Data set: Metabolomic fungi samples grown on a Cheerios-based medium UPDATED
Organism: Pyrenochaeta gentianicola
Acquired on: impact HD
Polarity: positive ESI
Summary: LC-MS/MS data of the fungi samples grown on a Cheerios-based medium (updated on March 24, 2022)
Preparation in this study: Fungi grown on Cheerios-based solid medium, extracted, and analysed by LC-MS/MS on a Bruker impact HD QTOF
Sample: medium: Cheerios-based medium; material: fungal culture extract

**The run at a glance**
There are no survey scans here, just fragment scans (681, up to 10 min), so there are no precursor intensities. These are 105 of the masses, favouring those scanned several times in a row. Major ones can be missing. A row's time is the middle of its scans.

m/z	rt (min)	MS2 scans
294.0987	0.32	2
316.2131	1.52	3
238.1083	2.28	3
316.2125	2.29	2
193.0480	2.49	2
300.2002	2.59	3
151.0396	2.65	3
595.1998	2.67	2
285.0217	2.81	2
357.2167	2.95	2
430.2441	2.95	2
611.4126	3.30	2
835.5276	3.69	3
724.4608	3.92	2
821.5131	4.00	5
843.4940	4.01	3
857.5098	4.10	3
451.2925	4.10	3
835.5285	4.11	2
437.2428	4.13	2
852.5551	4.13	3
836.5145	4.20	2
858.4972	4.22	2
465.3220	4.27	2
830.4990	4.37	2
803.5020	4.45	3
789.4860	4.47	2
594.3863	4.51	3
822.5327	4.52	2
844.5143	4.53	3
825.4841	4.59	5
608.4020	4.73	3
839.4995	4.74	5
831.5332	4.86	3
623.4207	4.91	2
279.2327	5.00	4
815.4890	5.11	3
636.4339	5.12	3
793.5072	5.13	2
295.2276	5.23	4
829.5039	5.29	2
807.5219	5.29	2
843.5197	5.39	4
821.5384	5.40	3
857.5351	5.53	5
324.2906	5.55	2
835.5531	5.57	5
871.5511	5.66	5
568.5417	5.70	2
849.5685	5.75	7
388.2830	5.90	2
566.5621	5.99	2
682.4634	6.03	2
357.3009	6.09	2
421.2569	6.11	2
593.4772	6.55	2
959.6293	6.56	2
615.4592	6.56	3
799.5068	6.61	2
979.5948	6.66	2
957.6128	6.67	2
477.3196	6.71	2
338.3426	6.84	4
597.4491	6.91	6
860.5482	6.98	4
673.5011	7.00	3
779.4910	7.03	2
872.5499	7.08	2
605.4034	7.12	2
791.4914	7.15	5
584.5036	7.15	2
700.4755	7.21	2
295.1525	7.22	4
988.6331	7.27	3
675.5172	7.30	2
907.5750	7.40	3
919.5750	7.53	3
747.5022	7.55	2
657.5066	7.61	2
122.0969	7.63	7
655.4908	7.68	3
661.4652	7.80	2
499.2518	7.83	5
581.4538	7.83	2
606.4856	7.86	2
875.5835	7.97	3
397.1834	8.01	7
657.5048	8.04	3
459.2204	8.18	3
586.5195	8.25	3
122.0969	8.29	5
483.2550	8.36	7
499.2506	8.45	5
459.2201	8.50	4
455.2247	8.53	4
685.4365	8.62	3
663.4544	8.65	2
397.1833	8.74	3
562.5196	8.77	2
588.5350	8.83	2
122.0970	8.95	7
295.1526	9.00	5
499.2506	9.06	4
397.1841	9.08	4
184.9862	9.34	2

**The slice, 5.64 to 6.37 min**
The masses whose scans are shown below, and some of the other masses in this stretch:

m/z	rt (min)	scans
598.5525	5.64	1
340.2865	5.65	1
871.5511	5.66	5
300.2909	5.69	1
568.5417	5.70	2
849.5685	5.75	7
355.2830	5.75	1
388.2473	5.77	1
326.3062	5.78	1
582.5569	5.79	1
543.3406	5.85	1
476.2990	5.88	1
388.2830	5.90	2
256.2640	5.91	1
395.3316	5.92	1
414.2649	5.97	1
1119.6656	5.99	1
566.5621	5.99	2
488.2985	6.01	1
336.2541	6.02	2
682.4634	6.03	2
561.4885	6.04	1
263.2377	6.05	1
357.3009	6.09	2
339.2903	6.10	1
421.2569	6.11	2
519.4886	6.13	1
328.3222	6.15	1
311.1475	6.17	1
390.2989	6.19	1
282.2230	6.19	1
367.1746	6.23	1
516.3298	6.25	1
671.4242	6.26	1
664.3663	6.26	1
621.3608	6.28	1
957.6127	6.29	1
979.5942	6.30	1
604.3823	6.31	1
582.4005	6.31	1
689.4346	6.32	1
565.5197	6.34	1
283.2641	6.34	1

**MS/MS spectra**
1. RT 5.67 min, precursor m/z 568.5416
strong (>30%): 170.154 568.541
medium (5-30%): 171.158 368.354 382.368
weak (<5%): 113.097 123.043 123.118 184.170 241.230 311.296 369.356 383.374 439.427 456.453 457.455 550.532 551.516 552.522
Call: Formula candidates: C34H70N3O3+, score 0.80. The first would be C34H69N3O3 as [M+H]+. Under C34H70N3O3+: peaks explained: 551.516 C34H67N2O3+, 382.368 C24H48NO2+, 368.354 C23H46NO2+, 170.154 C10H20NO+.

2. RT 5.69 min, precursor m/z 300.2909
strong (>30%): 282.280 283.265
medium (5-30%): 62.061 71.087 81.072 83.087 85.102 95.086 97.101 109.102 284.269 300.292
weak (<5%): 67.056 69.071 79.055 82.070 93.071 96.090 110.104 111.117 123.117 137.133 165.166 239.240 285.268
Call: Level 3: C18H37NO2 | [M+H]+ | Palmitoylethanolamide or isomer | C(=O)(CCCCCCCCCCCCCCC)NCCO Lipid shorthand: NAE 16:0. Branching and double-bond position are not determined by this spectrum.
Peak formulas, by exact mass: 85.102 C6H13+; 97.101 C7H13+; 282.280 C18H36NO+ (H2O lost); 283.265 C18H35O2+ (NH3 lost); 300.292 C18H38NO2+ (precursor)

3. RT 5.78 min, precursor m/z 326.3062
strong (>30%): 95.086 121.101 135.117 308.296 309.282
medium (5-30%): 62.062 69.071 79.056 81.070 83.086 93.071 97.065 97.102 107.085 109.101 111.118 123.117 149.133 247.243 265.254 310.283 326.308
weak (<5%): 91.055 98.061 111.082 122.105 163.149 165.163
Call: Composition C20H40NO2+; not identified further. Confidence 1.00. Class: Organonitrogen compounds.
Peak formulas, by exact mass: 69.071 C5H9+; 81.070 C6H9+; 83.086 C6H11+; 93.071 C7H9+; 95.086 C7H11+; 97.065 C6H9O+; 97.102 C7H13+; 107.085 C8H11+; 109.101 C8H13+; 111.082 C7H11O+; 111.118 C8H15+; 121.101 C9H13+; 123.117 C9H15+; 135.117 C10H15+; 149.133 C11H17+; 247.243 C18H31+; 265.254 C18H33O+ (C2H7NO lost); 308.296 C20H38NO+ (H2O lost); 326.308 C20H40NO2+ (precursor)

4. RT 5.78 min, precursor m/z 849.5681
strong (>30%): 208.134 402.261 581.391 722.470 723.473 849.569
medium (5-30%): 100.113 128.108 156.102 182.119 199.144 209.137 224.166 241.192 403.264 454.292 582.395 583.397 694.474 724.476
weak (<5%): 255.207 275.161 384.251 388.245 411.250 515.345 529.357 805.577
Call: Small ions: 156.102 C8H14NO2+, 128.108 C7H14NO+, 100.113 C6H14N+.

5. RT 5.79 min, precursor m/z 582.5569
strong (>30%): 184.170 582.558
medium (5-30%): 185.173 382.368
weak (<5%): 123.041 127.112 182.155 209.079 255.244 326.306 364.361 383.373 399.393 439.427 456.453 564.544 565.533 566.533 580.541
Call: Formula candidates: C35H72N3O3+, score 0.74. The first would be C35H71N3O3 as [M+H]+. Under C35H72N3O3+: fragments: 565.533 C35H69N2O3+, 382.368 C24H48NO2+, 184.170 C11H22NO+.

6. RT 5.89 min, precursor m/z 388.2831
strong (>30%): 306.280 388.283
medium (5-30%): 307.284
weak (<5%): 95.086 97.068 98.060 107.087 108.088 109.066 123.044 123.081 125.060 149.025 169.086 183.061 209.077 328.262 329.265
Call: Ion formula probably C22H39NNaO3+. Confidence 0.71.
Peak formulas, by exact mass: 306.280 C20H36NO+ (C2H3NaO2 lost); 328.262 C20H35NNaO+ (C2H4O2 lost); 388.283 C22H39NNaO3+ (precursor)

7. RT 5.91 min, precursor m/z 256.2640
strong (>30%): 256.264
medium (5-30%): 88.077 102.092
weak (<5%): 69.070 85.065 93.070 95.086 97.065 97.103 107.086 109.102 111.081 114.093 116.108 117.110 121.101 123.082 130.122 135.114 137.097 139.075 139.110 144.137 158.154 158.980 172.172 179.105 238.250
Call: Composition C16H34NO+; not identified further. Confidence 1.00.
Peak formulas, by exact mass: 69.070 C5H9+; 85.065 C5H9O+; 88.077 C4H10NO+; 93.070 C7H9+; 95.086 C7H11+; 97.065 C6H9O+; 102.092 C5H12NO+; 107.086 C8H11+; 109.102 C8H13+; 111.081 C7H11O+; 116.108 C6H14NO+; 121.101 C9H13+; 158.154 C9H20NO+ (C7H14 lost); 256.264 C16H34NO+ (precursor)

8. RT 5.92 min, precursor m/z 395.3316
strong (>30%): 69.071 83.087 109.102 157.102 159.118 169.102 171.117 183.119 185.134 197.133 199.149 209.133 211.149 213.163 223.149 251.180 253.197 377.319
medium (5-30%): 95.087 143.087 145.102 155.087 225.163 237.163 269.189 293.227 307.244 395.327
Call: Composition C28H43O+; not identified further. Confidence 1.00.
Structure candidates, most likely first: Cerevisterol, CC(C)C(C)C=CC(C)C1CCC2C3=CC(O)C4(O)CC(O)CCC4(C)C3CCC21C as [M+H-2H2O]+ (0.20); ergosta-5,7,22,24(28)-tetraen-3beta-ol, C=C(C=CC(C)C1CCC2C3=CC=C4CC(O)CCC4(C)C3CCC21C)C(C)C as [M+H]+ (0.14); 2beta,3beta,12alpha-trihydroxyergosta-7,22-diene, CC(C)C(C)C=CC(C)C1CCC2C3=CCC4CC(O)C(O)CC4(C)C3CC(O)C21C as [M+H-2H2O]+ (0.06); other (0.60)
Peak formulas, by exact mass: 83.087 C6H11+; 95.087 C7H11+; 109.102 C8H13+; 143.087 C11H11+; 145.102 C11H13+; 157.102 C12H13+; 159.118 C12H15+; 169.102 C13H13+; 171.117 C13H15+; 185.134 C14H17+; 197.133 C15H17+; 199.149 C15H19+; 209.133 C16H17+; 211.149 C16H19+; 213.163 C16H21+; 223.149 C17H19+; 251.180 C19H23+; 253.197 C19H25+; 293.227 C22H29+; 307.244 C23H31+ (C5H12O lost)

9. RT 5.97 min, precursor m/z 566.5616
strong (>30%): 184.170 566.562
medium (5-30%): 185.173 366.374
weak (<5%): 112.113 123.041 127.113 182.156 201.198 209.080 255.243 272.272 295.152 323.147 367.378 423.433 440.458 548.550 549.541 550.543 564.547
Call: C35H72N3O2+; most likely C35H71N3O2 as [M+H]+. No structure assigned. Confidence 0.87.
Structure candidates for C35H71N3O2 [M+H]+, most likely first: CCCCCCCCCCCCCCCCCCCC(=O)NCCCCNCCCNC(=O)CCCCCCC (in silico) (0.14); other (0.86)
Peak formulas, by exact mass: 184.170 C11H22NO+; 366.374 C24H48NO+; 566.562 C35H72N3O2+ (precursor)

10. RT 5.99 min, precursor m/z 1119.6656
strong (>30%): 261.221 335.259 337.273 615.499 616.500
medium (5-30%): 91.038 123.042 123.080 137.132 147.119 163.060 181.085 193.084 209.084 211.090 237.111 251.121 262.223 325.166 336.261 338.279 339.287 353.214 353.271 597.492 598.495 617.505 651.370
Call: Small ions: 137.132 C10H17+.

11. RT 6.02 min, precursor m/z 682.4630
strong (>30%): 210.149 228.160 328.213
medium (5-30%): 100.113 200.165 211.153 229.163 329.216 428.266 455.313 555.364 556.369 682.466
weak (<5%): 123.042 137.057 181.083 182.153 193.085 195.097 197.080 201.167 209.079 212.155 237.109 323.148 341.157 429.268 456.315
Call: [M+H]+, C36H63N3O9, CCC(C)C1C(=O)OC(C(C)C)C(=O)N(C)C(C(C)CC)C(=O)OC(C(C)C)C(=O)N(C)C(C(C)CC)C(=O)OC(C(C)C)C(=O)N1C, Enniatin A [level 2] Isomers are not excluded.
Peak formulas, by exact mass: 100.113 C6H14N+; 200.165 C11H22NO2+; 210.149 C12H20NO2+; 228.160 C12H22NO3+; 328.213 C17H30NO5+; 428.266 C22H38NO7+; 455.313 C24H43N2O6+; 555.364 C29H51N2O8+; 682.466 C36H64N3O9+ (precursor)

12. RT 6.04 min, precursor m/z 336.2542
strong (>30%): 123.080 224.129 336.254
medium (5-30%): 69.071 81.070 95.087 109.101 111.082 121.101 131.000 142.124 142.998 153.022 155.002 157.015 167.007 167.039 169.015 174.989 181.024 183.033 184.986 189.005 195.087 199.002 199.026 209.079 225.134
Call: Composition C20H34NO3+; not identified further. Confidence 0.97.
Peak formulas, by exact mass: 69.071 C5H9+; 81.070 C6H9+; 95.087 C7H11+; 109.101 C8H13+; 121.101 C9H13+; 123.080 C8H11O+; 142.124 C8H16NO+; 224.129 C12H18NO3+; 336.254 C20H34NO3+ (precursor)

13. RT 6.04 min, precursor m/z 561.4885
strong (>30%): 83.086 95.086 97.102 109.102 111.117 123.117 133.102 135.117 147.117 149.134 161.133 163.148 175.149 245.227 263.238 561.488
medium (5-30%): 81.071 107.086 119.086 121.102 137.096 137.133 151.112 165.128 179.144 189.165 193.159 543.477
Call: Composition C36H65O4+; not identified further. Confidence 1.00.
Peak formulas, by exact mass: 81.071 C6H9+; 83.086 C6H11+; 95.086 C7H11+; 97.102 C7H13+; 107.086 C8H11+; 109.102 C8H13+; 111.117 C8H15+; 119.086 C9H11+; 121.102 C9H13+; 123.117 C9H15+; 133.102 C10H13+; 135.117 C10H15+; 137.096 C9H13O+; 137.133 C10H17+; 147.117 C11H15+; 149.134 C11H17+; 151.112 C10H15O+; 161.133 C12H17+; 163.148 C12H19+; 165.128 C11H17O+; 175.149 C13H19+; 179.144 C12H19O+; 189.165 C14H21+; 193.159 C13H21O+; 245.227 C18H29+; 263.238 C18H31O+; 543.477 C36H63O3+ (H2O lost); 561.488 C36H65O4+ (precursor)

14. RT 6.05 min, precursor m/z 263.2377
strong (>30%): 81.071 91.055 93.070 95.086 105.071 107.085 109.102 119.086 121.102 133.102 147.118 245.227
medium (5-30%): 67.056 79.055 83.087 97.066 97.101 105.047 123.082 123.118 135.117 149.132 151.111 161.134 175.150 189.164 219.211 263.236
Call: Composition C18H31O+; not identified further. Confidence 1.00. Class: Fatty Acyls.
Peak formulas, by exact mass: 79.055 C6H7+; 81.071 C6H9+; 91.055 C7H7+; 93.070 C7H9+; 95.086 C7H11+; 97.066 C6H9O+; 97.101 C7H13+; 107.085 C8H11+; 109.102 C8H13+; 119.086 C9H11+; 121.102 C9H13+; 123.118 C9H15+; 133.102 C10H13+; 135.117 C10H15+; 147.118 C11H15+; 149.132 C11H17+; 161.134 C12H17+; 189.164 C14H21+ (C4H10O lost); 219.211 C16H27+ (C2H4O lost); 245.227 C18H29+ (H2O lost); 263.236 C18H31O+ (precursor)

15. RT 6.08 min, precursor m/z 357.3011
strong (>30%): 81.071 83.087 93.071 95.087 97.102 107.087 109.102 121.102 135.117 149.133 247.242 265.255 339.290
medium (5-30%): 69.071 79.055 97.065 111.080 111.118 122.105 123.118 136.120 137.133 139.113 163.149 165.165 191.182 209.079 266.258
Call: [M+H]+ of MG 18:1, C21H40O4; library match, given at the level the spectrum supports. Double-bond position and branching are not determined.
Peak formulas, by exact mass: 83.087 C6H11+; 93.071 C7H9+; 95.087 C7H11+; 97.065 C6H9O+; 97.102 C7H13+; 109.102 C8H13+; 111.080 C7H11O+; 111.118 C8H15+; 121.102 C9H13+; 123.118 C9H15+; 135.117 C10H15+; 137.133 C10H17+; 149.133 C11H17+; 163.149 C12H19+; 265.255 C18H33O+ (C3H8O3 lost); 339.290 C21H39O3+ (H2O lost)

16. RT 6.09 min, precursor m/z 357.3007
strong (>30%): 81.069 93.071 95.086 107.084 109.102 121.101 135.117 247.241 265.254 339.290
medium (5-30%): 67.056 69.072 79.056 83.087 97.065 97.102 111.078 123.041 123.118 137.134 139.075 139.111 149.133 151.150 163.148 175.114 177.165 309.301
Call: Tentative: MG 18:1 (C21H40O4, [M+H]+). The chain is known only by its carbons and double bonds.
Peak formulas, by exact mass: 93.071 C7H9+; 95.086 C7H11+; 97.065 C6H9O+; 97.102 C7H13+; 109.102 C8H13+; 121.101 C9H13+; 135.117 C10H15+; 137.134 C10H17+; 149.133 C11H17+; 177.165 C13H21+; 265.254 C18H33O+ (C3H8O3 lost); 339.290 C21H39O3+ (H2O lost)

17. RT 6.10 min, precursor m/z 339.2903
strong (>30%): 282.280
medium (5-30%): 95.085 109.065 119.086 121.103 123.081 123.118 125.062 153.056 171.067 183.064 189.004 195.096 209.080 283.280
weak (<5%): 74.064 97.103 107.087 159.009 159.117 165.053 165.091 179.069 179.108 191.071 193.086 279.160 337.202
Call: Elutes with scan 15, and together they fit one molecule, C21H40O4, as [M+H]+ there and [M+H-H2O]+ here. That would make the ion C21H39O3+.

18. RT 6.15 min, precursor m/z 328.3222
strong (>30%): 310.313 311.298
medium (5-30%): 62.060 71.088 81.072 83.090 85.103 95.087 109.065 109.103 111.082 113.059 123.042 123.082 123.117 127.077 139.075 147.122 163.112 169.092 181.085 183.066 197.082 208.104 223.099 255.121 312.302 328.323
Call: [M+H]+ of C20H41NO2; a weak lead is NAE 18:0, CCCCCCCCCCCCCCCCCC(=O)NCCO or something close to it.

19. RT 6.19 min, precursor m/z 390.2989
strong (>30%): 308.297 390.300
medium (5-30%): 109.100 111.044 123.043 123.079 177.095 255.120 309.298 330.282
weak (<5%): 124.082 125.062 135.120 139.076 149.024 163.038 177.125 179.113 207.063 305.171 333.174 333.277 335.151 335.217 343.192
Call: C22H41NNaO3+; most likely C22H41NO3 as [M+Na]+. No structure assigned. This ion alone may not settle the call. Confidence 0.77.
Peak formulas, by exact mass: 111.044 C6H7O2+; 123.079 C6H12NaO+; 139.076 C8H11O2+; 308.297 C20H38NO+ (C2H3NaO2 lost); 333.277 C20H38NaO2+ (C2H3NO lost); 390.300 C22H41NNaO3+ (precursor)

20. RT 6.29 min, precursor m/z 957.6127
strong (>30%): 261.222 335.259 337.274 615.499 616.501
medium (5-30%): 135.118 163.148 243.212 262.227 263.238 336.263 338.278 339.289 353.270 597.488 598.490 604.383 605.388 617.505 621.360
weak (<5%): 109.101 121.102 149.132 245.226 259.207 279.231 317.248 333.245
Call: Small ions: 163.148 C12H19+, 135.118 C10H15+.

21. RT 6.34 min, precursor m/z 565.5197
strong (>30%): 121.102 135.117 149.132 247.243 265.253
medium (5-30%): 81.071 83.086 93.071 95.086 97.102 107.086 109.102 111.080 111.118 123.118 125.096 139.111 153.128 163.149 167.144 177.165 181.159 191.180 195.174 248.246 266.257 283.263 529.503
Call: Composition C36H69O4+; not identified further. Confidence 1.00.
Peak formulas, by exact mass: 81.071 C6H9+; 83.086 C6H11+; 93.071 C7H9+; 95.086 C7H11+; 97.102 C7H13+; 107.086 C8H11+; 109.102 C8H13+; 111.080 C7H11O+; 111.118 C8H15+; 121.102 C9H13+; 123.118 C9H15+; 125.096 C8H13O+; 135.117 C10H15+; 139.111 C9H15O+; 149.132 C11H17+; 153.128 C10H17O+; 163.149 C12H19+; 167.144 C11H19O+; 177.165 C13H21+; 181.159 C12H21O+; 191.180 C14H23+; 195.174 C13H23O+; 247.243 C18H31+; 265.253 C18H33O+; 283.263 C18H35O2+

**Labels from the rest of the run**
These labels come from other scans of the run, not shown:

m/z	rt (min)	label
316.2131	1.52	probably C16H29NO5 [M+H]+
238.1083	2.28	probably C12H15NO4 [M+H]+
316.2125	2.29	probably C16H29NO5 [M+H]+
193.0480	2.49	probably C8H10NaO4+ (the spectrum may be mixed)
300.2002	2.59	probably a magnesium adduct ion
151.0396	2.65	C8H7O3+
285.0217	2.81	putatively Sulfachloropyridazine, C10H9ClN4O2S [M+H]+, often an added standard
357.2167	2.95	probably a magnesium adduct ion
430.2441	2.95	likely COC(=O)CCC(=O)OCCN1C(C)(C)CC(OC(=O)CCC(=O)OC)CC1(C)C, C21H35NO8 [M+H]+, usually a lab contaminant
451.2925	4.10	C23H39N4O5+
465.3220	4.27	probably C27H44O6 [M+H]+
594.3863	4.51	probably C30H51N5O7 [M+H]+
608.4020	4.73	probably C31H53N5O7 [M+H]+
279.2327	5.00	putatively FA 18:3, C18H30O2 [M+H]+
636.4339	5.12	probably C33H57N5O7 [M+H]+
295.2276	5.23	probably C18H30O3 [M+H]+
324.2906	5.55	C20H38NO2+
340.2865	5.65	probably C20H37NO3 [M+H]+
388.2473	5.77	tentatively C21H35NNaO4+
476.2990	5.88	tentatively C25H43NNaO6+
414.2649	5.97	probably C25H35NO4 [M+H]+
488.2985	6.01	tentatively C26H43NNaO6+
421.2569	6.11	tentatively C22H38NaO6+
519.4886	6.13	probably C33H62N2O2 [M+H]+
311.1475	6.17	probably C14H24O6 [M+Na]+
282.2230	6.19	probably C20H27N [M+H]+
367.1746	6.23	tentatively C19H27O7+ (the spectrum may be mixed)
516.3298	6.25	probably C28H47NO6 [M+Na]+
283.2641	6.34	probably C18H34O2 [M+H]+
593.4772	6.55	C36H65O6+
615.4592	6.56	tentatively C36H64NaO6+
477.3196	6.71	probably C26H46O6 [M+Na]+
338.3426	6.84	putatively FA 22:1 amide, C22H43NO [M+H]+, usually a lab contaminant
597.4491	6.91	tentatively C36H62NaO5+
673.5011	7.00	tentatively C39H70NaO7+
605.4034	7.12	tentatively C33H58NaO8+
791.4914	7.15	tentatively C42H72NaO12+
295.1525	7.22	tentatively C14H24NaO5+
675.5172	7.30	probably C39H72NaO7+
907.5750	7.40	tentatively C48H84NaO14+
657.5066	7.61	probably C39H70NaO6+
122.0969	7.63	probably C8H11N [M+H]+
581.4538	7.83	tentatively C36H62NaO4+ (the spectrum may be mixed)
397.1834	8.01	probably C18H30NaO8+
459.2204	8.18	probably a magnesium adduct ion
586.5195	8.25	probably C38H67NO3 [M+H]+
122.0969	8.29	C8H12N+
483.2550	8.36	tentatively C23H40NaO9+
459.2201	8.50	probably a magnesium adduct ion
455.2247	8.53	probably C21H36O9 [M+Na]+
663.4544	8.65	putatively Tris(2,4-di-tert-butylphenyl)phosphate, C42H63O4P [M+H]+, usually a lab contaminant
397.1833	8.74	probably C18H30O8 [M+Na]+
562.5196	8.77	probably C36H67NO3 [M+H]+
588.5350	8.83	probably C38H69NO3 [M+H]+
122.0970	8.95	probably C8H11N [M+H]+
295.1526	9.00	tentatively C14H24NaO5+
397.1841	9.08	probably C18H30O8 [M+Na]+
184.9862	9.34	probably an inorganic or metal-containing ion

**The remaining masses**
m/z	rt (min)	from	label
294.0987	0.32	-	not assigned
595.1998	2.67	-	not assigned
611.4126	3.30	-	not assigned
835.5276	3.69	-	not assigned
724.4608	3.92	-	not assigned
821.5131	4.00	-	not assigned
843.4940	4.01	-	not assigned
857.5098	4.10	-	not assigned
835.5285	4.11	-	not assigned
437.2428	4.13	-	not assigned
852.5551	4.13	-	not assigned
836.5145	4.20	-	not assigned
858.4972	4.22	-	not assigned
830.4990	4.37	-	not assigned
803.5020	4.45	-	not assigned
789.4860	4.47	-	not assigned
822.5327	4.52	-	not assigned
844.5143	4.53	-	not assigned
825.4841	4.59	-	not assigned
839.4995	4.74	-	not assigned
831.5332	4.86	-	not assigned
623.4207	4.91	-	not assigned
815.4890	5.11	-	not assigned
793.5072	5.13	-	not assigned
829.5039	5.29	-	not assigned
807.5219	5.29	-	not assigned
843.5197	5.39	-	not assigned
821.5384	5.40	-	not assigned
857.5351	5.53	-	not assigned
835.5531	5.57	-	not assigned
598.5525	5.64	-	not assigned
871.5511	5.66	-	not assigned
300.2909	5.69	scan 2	tentatively Palmitoylethanolamide or an isomer, C18H37NO2 [M+H]+
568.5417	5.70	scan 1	not assigned
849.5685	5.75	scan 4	not assigned
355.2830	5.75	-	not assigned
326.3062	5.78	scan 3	C20H40NO2+
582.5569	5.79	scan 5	not assigned
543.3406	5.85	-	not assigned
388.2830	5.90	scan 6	tentatively C22H39NNaO3+
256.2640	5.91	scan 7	C16H34NO+
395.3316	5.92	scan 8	C28H43O+
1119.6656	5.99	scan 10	not assigned
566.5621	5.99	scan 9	probably C35H71N3O2 [M+H]+
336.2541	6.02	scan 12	C20H34NO3+
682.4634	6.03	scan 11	putatively Enniatin A or an isomer, C36H63N3O9 [M+H]+
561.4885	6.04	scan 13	C36H65O4+
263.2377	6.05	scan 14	C18H31O+
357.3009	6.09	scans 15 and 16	putatively MG 18:1, C21H40O4 [M+H]+
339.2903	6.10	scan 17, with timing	probably [M+H-H2O]+ of the molecule that gives 357.3009 (putatively MG 18:1)
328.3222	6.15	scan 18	tentatively NAE 18:0 or an isomer, C20H41NO2 [M+H]+
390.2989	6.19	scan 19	probably C22H41NO3 [M+Na]+
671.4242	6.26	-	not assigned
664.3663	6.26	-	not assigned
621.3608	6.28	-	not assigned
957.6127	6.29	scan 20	not assigned
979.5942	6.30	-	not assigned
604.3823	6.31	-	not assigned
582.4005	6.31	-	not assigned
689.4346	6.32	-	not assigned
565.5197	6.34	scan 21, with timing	probably [2M+H]+ of the molecule that gives 283.2641 (C18H34O2)
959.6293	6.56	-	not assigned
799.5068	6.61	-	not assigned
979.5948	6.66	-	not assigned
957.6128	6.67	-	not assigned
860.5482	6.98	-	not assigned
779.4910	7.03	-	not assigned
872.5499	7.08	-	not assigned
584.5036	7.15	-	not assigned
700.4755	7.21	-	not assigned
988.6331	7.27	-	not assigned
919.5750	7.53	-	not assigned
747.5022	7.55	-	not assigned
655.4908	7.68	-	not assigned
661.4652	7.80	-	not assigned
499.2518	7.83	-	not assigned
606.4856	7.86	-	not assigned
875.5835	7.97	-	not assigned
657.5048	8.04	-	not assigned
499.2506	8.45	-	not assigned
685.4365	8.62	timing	probably [M+Na]+ of the molecule that gives 663.4544 (putatively Tris(2,4-di-tert-butylphenyl)phosphate), usually a lab contaminant
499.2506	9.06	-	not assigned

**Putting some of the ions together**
- At 6.09 min, 2 masses probably come from one molecule, putatively MG 18:1 (C21H40O4): 357.3009 [M+H]+ and 339.2903 [M+H-H2O]+.
- At 6.34 min, 2 masses probably come from one molecule, C18H34O2: 283.2641 [M+H]+ and 565.5197 [2M+H]+.
- At 8.65 min, 2 masses probably come from one molecule, putatively Tris(2,4-di-tert-butylphenyl)phosphate (C42H63O4P), usually a lab contaminant: 663.4544 [M+H]+ and 685.4365 [M+Na]+.